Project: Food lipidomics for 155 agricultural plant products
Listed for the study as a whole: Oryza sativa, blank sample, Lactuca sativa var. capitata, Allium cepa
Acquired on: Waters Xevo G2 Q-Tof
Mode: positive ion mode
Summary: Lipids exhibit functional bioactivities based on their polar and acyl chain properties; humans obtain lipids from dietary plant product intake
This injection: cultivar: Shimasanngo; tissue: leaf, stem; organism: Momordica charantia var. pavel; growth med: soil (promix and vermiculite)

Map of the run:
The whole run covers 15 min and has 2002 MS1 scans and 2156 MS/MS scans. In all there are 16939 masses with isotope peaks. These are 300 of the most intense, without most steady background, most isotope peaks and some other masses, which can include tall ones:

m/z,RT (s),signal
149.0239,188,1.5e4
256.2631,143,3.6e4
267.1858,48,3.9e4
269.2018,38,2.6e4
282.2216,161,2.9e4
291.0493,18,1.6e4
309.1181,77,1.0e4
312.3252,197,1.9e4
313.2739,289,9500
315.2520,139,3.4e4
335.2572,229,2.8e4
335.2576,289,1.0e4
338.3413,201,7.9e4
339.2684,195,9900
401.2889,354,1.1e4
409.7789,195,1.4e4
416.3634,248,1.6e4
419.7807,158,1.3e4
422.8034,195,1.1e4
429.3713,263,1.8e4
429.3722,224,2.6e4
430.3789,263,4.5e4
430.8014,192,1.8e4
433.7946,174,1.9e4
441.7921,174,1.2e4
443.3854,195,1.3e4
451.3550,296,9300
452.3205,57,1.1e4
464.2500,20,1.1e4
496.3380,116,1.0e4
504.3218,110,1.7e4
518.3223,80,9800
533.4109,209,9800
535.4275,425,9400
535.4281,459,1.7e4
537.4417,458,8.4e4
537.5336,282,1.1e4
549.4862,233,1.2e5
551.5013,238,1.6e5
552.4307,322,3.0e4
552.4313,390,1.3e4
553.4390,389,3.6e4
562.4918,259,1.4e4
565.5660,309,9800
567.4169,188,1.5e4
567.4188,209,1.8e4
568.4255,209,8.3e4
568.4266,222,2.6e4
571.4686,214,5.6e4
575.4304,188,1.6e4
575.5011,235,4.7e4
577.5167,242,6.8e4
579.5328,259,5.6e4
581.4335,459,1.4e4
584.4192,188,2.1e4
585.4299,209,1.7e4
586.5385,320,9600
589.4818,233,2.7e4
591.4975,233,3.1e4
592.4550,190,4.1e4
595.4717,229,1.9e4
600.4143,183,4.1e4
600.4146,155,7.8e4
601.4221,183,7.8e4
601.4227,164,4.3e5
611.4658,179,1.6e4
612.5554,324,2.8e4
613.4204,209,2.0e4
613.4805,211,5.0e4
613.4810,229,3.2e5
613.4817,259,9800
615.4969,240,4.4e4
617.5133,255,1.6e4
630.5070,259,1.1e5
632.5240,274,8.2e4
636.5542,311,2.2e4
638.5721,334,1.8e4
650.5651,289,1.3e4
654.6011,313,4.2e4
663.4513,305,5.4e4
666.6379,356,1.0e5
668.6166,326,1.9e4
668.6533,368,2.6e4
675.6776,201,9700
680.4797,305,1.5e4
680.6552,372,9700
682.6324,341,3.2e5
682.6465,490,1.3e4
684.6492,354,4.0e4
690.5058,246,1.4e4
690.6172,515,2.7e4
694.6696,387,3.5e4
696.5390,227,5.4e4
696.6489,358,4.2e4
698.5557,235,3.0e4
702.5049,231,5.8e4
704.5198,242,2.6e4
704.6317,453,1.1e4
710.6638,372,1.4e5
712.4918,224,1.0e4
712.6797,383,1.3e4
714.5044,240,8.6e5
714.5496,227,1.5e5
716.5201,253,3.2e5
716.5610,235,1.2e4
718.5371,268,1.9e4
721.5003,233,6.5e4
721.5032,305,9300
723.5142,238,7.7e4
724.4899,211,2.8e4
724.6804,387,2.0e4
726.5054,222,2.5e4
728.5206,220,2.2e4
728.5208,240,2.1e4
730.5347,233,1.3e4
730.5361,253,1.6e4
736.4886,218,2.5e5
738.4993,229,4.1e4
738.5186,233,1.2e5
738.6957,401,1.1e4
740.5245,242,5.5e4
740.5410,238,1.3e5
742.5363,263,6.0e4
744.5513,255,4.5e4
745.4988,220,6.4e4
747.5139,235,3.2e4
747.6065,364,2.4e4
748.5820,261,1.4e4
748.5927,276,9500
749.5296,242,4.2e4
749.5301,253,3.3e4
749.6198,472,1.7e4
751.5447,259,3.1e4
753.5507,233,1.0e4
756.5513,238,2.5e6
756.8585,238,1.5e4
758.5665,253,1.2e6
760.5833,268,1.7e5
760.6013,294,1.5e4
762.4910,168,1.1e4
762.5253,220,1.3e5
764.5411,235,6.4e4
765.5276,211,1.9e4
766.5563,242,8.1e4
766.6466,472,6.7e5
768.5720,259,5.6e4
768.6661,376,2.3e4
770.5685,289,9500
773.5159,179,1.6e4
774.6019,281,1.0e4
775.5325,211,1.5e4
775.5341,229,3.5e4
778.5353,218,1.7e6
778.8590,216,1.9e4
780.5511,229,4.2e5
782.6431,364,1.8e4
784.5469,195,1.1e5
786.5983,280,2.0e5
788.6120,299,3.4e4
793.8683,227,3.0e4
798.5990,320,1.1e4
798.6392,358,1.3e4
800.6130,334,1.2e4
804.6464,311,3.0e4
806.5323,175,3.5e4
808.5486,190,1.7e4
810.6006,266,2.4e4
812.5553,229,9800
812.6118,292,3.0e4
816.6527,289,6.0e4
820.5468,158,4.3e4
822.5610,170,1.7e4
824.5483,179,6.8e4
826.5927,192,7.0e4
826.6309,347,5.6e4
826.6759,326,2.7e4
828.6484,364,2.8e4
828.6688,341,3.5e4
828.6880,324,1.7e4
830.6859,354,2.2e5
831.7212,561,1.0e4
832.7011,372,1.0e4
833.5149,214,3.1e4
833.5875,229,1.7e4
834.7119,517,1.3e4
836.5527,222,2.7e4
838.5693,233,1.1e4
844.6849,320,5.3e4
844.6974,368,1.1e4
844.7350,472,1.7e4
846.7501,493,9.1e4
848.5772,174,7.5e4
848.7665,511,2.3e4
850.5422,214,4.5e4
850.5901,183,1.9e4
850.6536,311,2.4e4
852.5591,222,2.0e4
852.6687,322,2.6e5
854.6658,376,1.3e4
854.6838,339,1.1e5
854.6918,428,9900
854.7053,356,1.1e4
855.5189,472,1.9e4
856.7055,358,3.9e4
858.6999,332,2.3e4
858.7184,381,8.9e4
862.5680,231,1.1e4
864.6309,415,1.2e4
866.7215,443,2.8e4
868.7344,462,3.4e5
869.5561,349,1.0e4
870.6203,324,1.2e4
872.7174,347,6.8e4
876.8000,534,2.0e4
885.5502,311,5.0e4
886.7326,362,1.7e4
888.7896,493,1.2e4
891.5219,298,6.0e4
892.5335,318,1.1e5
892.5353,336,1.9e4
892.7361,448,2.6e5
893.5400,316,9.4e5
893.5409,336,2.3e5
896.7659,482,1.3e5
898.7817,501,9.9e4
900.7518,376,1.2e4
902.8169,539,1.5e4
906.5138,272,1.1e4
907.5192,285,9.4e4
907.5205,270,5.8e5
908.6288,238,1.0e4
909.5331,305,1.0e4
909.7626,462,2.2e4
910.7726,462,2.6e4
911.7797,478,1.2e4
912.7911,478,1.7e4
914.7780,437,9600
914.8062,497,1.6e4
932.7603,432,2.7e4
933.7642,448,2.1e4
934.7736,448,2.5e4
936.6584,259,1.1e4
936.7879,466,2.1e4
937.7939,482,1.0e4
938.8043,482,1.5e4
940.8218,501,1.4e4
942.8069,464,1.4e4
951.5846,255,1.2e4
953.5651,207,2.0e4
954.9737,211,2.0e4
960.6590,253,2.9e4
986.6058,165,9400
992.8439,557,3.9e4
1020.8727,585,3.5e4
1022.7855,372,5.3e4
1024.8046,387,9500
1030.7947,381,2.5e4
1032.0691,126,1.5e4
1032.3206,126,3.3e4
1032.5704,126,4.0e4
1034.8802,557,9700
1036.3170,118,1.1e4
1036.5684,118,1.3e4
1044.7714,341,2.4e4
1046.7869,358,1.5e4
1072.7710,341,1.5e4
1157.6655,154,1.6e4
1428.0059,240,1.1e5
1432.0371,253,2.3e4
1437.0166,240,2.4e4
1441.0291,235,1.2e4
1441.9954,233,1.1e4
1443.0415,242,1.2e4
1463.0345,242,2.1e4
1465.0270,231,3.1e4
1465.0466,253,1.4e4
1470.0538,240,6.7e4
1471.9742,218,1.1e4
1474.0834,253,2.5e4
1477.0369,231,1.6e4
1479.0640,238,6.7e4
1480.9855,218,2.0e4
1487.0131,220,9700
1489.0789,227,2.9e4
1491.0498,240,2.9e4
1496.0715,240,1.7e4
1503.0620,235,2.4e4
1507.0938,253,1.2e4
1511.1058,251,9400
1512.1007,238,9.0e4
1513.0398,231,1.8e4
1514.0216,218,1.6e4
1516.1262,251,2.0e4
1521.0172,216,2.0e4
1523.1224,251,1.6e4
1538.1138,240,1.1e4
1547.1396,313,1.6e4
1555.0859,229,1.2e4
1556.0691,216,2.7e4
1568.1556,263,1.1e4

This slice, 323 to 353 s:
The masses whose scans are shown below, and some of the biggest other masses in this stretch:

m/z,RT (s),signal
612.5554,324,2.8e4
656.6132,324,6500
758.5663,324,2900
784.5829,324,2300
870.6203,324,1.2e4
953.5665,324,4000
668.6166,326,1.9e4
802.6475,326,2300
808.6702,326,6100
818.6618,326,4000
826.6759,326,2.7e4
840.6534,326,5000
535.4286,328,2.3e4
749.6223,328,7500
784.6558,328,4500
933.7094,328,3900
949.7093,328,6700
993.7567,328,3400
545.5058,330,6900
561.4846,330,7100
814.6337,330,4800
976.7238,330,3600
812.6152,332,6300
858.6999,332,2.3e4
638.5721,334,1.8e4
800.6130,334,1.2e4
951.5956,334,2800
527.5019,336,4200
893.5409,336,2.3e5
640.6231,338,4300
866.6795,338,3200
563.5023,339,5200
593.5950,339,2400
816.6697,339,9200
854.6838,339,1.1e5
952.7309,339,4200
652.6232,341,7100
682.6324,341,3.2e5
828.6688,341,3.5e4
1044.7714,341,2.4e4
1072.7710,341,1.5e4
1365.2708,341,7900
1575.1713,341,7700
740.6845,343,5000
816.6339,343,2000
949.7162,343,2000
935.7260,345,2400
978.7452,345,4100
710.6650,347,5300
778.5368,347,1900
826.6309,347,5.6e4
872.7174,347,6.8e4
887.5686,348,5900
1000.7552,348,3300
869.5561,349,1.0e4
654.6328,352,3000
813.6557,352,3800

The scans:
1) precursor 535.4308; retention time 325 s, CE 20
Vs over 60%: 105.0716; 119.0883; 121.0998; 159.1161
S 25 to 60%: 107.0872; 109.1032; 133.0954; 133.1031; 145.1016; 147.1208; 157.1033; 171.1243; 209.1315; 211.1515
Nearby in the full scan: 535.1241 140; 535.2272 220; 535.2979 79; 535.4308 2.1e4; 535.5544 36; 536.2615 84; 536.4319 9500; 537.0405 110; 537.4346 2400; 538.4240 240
Best ion formula, uncertain: C40H55+. A better scan would help confirm this. Much of the strong signal is not assigned to this ion.

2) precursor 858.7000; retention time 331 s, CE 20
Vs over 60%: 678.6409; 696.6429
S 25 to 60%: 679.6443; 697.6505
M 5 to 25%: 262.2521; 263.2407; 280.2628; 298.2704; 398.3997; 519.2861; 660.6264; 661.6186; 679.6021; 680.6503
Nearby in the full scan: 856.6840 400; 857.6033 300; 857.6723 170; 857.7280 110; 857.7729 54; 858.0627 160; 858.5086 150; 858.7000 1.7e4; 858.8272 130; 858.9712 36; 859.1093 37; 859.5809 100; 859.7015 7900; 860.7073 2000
C49H96NO10+; most likely C49H95NO10 as [M+H]+. No structure assigned. (p = 0.96) Class: Sphingolipids.

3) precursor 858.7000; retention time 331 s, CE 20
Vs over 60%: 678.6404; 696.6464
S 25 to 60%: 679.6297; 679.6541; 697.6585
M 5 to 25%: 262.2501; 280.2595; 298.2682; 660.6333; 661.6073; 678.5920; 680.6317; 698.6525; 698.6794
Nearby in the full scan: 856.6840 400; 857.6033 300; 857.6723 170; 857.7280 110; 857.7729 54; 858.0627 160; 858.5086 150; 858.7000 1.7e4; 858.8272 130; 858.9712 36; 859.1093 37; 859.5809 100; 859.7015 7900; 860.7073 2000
Peaks explained: 698.6794 C47H88NO2+, 696.6464 C43H86NO5+, 678.6404 C43H84NO4+. C49H96NO10+; most likely C49H95NO10 as [M+H]+. No structure assigned. (p = 0.92) Class: Sphingolipids.

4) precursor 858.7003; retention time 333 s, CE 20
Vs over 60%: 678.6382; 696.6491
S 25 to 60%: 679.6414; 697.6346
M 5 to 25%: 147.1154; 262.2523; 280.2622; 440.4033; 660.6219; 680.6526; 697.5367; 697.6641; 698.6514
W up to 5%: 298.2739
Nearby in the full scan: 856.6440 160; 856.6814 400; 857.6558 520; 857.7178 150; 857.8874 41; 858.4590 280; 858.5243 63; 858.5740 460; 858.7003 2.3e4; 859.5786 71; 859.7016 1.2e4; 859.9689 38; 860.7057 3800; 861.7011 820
Peaks explained: 696.6491 C43H86NO5+, 678.6382 C43H84NO4+. C49H96NO10+; most likely C49H95NO10 as [M+H]+. No structure assigned. (p = 0.97) Class: Sphingolipids.

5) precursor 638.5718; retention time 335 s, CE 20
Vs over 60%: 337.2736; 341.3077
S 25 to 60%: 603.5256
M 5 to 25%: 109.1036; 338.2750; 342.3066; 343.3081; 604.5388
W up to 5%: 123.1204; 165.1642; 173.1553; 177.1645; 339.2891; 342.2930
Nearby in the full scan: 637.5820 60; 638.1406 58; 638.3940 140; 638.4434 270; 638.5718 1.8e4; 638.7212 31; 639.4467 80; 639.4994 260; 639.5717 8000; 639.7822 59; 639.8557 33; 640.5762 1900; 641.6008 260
Composition C39H76NO5+; not identified further. (p = 1.00) Class: Glycerolipids.

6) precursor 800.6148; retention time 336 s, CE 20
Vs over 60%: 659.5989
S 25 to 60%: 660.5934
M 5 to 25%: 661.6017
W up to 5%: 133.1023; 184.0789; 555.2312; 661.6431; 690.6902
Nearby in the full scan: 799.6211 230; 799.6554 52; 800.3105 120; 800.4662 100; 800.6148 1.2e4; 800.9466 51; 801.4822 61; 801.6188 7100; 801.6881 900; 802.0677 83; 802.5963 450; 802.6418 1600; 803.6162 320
Fragment formulas: 660.5934 C42H78NO4+, 659.5989 C43H79O4+. Level 3: PE 40:2 | C45H86NO8P | [M+H]+. Only the total of carbons and double bonds is known.

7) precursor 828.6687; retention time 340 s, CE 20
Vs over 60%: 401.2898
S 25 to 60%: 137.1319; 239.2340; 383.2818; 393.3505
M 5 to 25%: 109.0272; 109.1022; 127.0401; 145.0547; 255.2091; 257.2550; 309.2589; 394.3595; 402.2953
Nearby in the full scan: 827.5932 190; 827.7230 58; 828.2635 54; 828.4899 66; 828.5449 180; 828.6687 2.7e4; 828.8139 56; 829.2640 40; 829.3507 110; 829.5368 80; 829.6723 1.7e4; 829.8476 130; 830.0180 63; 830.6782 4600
Composition C51H90NO7+; not identified further. (p = 0.93) Class: Steroids and steroid derivatives. A better scan would help confirm this.

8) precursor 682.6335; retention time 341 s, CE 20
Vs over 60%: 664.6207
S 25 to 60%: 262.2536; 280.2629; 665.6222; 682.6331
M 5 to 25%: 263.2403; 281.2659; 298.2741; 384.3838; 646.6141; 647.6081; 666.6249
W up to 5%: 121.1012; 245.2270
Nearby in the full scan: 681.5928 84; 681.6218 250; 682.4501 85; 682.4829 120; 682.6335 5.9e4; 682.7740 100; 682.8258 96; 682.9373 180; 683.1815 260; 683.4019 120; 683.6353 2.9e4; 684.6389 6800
Fragments: 664.6207 C42H82NO4+, 298.2741 C18H36NO2+, 280.2629 C18H34NO+, 262.2536 C18H32N+. C42H84NO5+; most likely C42H83NO5 as [M+H]+. No structure assigned. (p = 0.99) Class: Sphingolipids.

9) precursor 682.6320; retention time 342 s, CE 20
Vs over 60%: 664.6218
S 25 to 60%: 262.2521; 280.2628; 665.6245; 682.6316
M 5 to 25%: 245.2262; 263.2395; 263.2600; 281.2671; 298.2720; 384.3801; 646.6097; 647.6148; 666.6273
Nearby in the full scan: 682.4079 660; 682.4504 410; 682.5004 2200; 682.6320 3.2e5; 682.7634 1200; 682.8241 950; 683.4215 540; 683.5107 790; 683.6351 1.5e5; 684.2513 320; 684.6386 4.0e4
C42H84NO5+; most likely C42H83NO5 as [M+H]+. No structure assigned. (p = 0.99) Class: Sphingolipids.

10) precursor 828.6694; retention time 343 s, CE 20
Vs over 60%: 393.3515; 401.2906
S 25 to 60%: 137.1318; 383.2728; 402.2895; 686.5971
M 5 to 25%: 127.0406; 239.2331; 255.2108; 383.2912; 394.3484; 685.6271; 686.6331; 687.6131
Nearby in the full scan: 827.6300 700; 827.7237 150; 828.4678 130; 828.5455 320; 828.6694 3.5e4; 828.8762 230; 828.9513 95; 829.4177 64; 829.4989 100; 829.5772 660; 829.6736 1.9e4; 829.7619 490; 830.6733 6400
Assigned product ions: 401.2906 C22H41O6+, 393.3515 C29H45+. Composition C51H90NO7+; not identified further. (p = 0.95) Class: Steroids and steroid derivatives.

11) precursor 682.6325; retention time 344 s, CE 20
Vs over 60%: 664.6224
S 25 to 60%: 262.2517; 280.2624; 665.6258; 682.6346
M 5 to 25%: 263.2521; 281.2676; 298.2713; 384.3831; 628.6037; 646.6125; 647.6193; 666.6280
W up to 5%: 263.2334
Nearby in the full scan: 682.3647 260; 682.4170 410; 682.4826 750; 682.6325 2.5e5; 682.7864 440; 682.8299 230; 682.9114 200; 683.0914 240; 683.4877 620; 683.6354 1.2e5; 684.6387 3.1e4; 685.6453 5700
C42H84NO5+; most likely C42H83NO5 as [M+H]+. No structure assigned. (p = 0.99) Class: Sphingolipids.

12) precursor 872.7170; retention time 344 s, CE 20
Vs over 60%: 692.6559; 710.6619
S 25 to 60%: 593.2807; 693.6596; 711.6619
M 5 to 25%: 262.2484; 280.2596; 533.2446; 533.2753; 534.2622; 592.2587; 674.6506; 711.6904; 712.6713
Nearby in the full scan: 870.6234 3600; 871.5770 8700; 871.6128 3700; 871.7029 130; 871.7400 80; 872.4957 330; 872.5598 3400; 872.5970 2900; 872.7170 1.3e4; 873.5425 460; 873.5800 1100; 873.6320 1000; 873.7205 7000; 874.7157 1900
Assigned product ions: 711.6619 C48H87O3+, 710.6619 C44H88NO5+, 692.6559 C44H86NO4+. C50H98NO10+; most likely C50H97NO10 as [M+H]+. No structure assigned. (p = 0.96) Class: Sphingolipids.

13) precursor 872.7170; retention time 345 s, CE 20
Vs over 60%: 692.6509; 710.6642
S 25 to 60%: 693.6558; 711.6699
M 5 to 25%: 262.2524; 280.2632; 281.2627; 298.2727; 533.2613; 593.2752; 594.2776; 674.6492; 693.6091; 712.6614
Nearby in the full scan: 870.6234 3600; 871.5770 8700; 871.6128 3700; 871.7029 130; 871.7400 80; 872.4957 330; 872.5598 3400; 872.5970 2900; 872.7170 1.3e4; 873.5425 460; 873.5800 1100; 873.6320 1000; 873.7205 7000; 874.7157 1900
C50H98NO10+; most likely C50H97NO10 as [M+H]+. No structure assigned. (p = 0.97) Class: Sphingolipids.

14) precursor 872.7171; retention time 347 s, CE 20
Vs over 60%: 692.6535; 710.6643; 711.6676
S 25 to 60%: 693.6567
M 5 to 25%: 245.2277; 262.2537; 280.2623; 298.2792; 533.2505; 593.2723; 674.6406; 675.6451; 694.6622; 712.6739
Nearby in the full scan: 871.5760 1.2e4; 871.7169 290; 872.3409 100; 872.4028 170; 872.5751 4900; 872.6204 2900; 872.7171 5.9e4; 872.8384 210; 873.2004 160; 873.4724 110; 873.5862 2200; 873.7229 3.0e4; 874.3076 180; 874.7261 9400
Fragments: 711.6676 C48H87O3+, 710.6643 C44H88NO5+, 693.6567 C48H85O2+, 692.6535 C44H86NO4+, 280.2623 C18H34NO+, 262.2537 C18H32N+. C50H98NO10+; most likely C50H97NO10 as [M+H]+. No structure assigned. (p = 0.98) Class: Sphingolipids.

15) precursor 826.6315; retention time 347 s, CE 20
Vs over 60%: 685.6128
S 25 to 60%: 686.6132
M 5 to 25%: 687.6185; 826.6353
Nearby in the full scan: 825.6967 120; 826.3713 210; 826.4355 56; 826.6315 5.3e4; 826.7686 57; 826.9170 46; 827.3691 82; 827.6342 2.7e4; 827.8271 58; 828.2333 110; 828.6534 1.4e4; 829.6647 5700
phosphatidylethanolamine; PE 42:3; C47H88NO8P; [M+H]+. Sum composition; the individual chains are not resolved.

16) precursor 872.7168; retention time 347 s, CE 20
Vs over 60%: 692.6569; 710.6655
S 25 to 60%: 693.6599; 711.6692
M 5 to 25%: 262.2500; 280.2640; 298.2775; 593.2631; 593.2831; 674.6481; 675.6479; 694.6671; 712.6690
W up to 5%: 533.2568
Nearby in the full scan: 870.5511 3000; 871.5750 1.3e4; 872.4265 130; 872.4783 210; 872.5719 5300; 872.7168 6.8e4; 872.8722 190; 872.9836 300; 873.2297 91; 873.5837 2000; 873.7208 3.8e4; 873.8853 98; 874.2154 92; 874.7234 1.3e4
Assigned product ions: 710.6655 C44H88NO5+, 694.6671 C44H88NO4+, 692.6569 C44H86NO4+, 674.6481 C44H84NO3+, 280.2640 C18H34NO+. C50H98NO10+; most likely C50H97NO10 as [M+H]+. No structure assigned. (p = 0.97) Class: Sphingolipids.

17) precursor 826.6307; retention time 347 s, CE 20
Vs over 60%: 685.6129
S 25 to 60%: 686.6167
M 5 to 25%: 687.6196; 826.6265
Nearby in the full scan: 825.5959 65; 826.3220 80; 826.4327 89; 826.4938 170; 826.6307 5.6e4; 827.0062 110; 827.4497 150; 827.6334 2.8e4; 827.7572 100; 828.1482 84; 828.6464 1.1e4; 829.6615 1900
Level 3: PE 42:3 | C47H88NO8P | [M+H]+.

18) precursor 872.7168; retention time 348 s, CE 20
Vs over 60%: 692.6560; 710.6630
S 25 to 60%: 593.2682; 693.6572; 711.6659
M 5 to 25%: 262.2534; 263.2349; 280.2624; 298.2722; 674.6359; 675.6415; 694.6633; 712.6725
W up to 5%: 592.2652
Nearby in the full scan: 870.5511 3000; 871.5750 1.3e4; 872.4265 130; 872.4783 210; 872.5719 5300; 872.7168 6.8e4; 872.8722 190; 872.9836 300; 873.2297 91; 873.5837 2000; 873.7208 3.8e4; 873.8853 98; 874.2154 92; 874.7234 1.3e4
C50H98NO10+; most likely C50H97NO10 as [M+H]+. No structure assigned. (p = 0.98) Class: Sphingolipids.

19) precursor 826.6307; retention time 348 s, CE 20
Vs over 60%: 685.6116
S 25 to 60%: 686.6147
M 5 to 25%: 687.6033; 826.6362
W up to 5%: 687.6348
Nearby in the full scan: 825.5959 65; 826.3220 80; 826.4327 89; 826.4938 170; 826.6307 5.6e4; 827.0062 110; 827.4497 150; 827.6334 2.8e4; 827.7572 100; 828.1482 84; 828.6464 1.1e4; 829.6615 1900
phosphatidylethanolamine; PE 42:3; C47H88NO8P; [M+H]+. Only the total of carbons and double bonds is known.

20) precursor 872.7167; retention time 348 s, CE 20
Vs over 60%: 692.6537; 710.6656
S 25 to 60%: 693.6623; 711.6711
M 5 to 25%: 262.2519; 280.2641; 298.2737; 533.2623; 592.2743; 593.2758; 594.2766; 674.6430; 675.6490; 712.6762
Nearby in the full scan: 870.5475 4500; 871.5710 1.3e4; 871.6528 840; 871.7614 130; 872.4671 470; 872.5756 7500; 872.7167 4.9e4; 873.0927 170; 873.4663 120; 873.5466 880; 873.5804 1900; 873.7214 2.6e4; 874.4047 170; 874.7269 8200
C50H98NO10+; most likely C50H97NO10 as [M+H]+. No structure assigned. (p = 0.97) Class: Sphingolipids.

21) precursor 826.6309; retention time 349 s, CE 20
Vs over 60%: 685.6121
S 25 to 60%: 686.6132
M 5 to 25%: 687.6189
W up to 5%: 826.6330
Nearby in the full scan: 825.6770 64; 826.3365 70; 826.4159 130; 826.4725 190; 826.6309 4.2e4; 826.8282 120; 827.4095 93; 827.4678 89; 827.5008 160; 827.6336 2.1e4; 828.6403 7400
phosphatidylethanolamine; PE 42:3; C47H88NO8P; [M+H]+. Sum composition; the individual chains are not resolved.

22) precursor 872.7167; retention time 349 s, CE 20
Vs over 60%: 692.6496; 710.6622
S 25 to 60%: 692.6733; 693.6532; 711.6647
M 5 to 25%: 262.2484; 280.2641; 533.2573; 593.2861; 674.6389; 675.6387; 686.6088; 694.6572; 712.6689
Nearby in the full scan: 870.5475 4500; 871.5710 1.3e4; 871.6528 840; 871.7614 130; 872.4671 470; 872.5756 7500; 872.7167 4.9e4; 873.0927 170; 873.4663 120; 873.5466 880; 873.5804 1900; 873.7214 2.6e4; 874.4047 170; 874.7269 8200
C50H98NO10+; most likely C50H97NO10 as [M+H]+. No structure assigned. (p = 0.96) Class: Sphingolipids.

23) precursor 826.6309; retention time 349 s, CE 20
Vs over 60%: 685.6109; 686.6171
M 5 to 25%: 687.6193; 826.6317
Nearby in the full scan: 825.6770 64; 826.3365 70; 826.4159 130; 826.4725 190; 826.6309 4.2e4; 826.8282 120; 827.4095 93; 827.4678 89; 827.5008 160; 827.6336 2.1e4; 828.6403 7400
PE 42:3, C47H88NO8P, [M+H]+; phosphatidylethanolamine by its class-specific fragments. Only the total of carbons and double bonds is known.

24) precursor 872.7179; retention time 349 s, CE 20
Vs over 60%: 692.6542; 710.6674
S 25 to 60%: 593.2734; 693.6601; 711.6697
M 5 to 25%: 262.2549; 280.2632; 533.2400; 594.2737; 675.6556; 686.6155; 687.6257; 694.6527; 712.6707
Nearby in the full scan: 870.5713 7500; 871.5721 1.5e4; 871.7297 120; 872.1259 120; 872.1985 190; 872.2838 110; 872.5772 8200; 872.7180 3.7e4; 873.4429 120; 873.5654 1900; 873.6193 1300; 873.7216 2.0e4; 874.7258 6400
Peaks explained: 710.6674 C44H88NO5+, 692.6542 C44H86NO4+, 280.2632 C18H34NO+. C50H98NO10+; most likely C50H97NO10 as [M+H]+. No structure assigned. (p = 0.96) Class: Sphingolipids.

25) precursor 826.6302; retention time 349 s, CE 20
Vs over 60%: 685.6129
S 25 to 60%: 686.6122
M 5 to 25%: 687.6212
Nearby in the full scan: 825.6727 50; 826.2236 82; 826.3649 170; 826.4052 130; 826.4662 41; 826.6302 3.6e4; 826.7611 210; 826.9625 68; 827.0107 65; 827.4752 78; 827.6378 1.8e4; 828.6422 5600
phosphatidylethanolamine; PE 42:3; C47H88NO8P; [M+H]+. Sum composition; the individual chains are not resolved.

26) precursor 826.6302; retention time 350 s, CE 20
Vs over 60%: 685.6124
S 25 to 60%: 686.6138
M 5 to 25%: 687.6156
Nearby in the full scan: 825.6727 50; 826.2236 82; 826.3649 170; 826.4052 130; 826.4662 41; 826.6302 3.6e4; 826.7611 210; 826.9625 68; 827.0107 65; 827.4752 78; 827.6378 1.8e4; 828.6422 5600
Lipid: PE 42:3 (C47H88NO8P, [M+H]+). Only the total of carbons and double bonds is known.

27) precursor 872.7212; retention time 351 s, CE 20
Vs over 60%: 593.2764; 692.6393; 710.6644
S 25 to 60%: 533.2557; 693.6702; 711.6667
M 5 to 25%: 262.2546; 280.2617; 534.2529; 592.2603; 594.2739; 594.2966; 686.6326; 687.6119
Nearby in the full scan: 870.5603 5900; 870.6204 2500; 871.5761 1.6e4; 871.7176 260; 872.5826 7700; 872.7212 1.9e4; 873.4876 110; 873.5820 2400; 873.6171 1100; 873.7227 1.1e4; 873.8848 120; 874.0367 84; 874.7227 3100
Composition C50H98NO10+; not identified further. A better scan would help confirm this.

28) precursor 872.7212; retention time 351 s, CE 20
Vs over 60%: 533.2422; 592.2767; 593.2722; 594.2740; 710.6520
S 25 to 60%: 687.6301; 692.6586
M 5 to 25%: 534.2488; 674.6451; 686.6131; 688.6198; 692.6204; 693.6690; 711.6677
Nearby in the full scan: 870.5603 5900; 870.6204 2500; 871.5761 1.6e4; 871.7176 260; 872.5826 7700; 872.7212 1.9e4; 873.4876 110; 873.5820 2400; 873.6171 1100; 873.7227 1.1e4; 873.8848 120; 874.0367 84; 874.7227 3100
Neutral losses: C6H12O6 to 692.6586. Composition C50H98NO10+; not identified further. A better scan would help confirm this.

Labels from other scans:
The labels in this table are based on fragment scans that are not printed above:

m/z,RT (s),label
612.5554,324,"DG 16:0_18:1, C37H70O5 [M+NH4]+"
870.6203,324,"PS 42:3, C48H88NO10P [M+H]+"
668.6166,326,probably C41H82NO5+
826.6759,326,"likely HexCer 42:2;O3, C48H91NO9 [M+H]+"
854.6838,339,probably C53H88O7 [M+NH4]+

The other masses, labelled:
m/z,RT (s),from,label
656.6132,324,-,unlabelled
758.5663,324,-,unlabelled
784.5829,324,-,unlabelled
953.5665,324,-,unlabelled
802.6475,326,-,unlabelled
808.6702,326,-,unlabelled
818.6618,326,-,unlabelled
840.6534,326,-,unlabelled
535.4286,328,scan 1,tentatively C40H55+ (the spectrum may be mixed)
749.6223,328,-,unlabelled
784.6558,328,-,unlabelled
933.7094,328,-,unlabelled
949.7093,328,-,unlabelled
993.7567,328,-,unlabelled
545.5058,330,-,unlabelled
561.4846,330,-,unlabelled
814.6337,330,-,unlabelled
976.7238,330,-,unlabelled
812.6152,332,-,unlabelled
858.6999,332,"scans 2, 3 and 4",probably C49H95NO10 [M+H]+
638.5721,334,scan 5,C39H76NO5+
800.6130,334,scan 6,"PE 40:2, C45H86NO8P [M+H]+"
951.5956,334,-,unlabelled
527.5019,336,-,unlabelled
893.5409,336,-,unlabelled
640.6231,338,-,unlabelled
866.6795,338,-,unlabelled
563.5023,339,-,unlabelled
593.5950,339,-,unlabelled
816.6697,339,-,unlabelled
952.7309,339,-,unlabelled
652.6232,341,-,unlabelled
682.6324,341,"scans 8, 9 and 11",probably C42H83NO5 [M+H]+
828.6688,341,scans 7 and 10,probably C51H90NO7+
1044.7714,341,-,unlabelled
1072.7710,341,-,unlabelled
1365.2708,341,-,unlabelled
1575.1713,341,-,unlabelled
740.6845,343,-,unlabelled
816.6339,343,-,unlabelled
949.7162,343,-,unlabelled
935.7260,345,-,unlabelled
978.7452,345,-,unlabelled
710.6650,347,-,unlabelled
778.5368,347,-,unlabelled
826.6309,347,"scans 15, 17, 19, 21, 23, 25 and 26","PE 42:3, C47H88NO8P [M+H]+"
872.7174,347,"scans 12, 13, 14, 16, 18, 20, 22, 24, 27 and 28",probably C50H97NO10 [M+H]+
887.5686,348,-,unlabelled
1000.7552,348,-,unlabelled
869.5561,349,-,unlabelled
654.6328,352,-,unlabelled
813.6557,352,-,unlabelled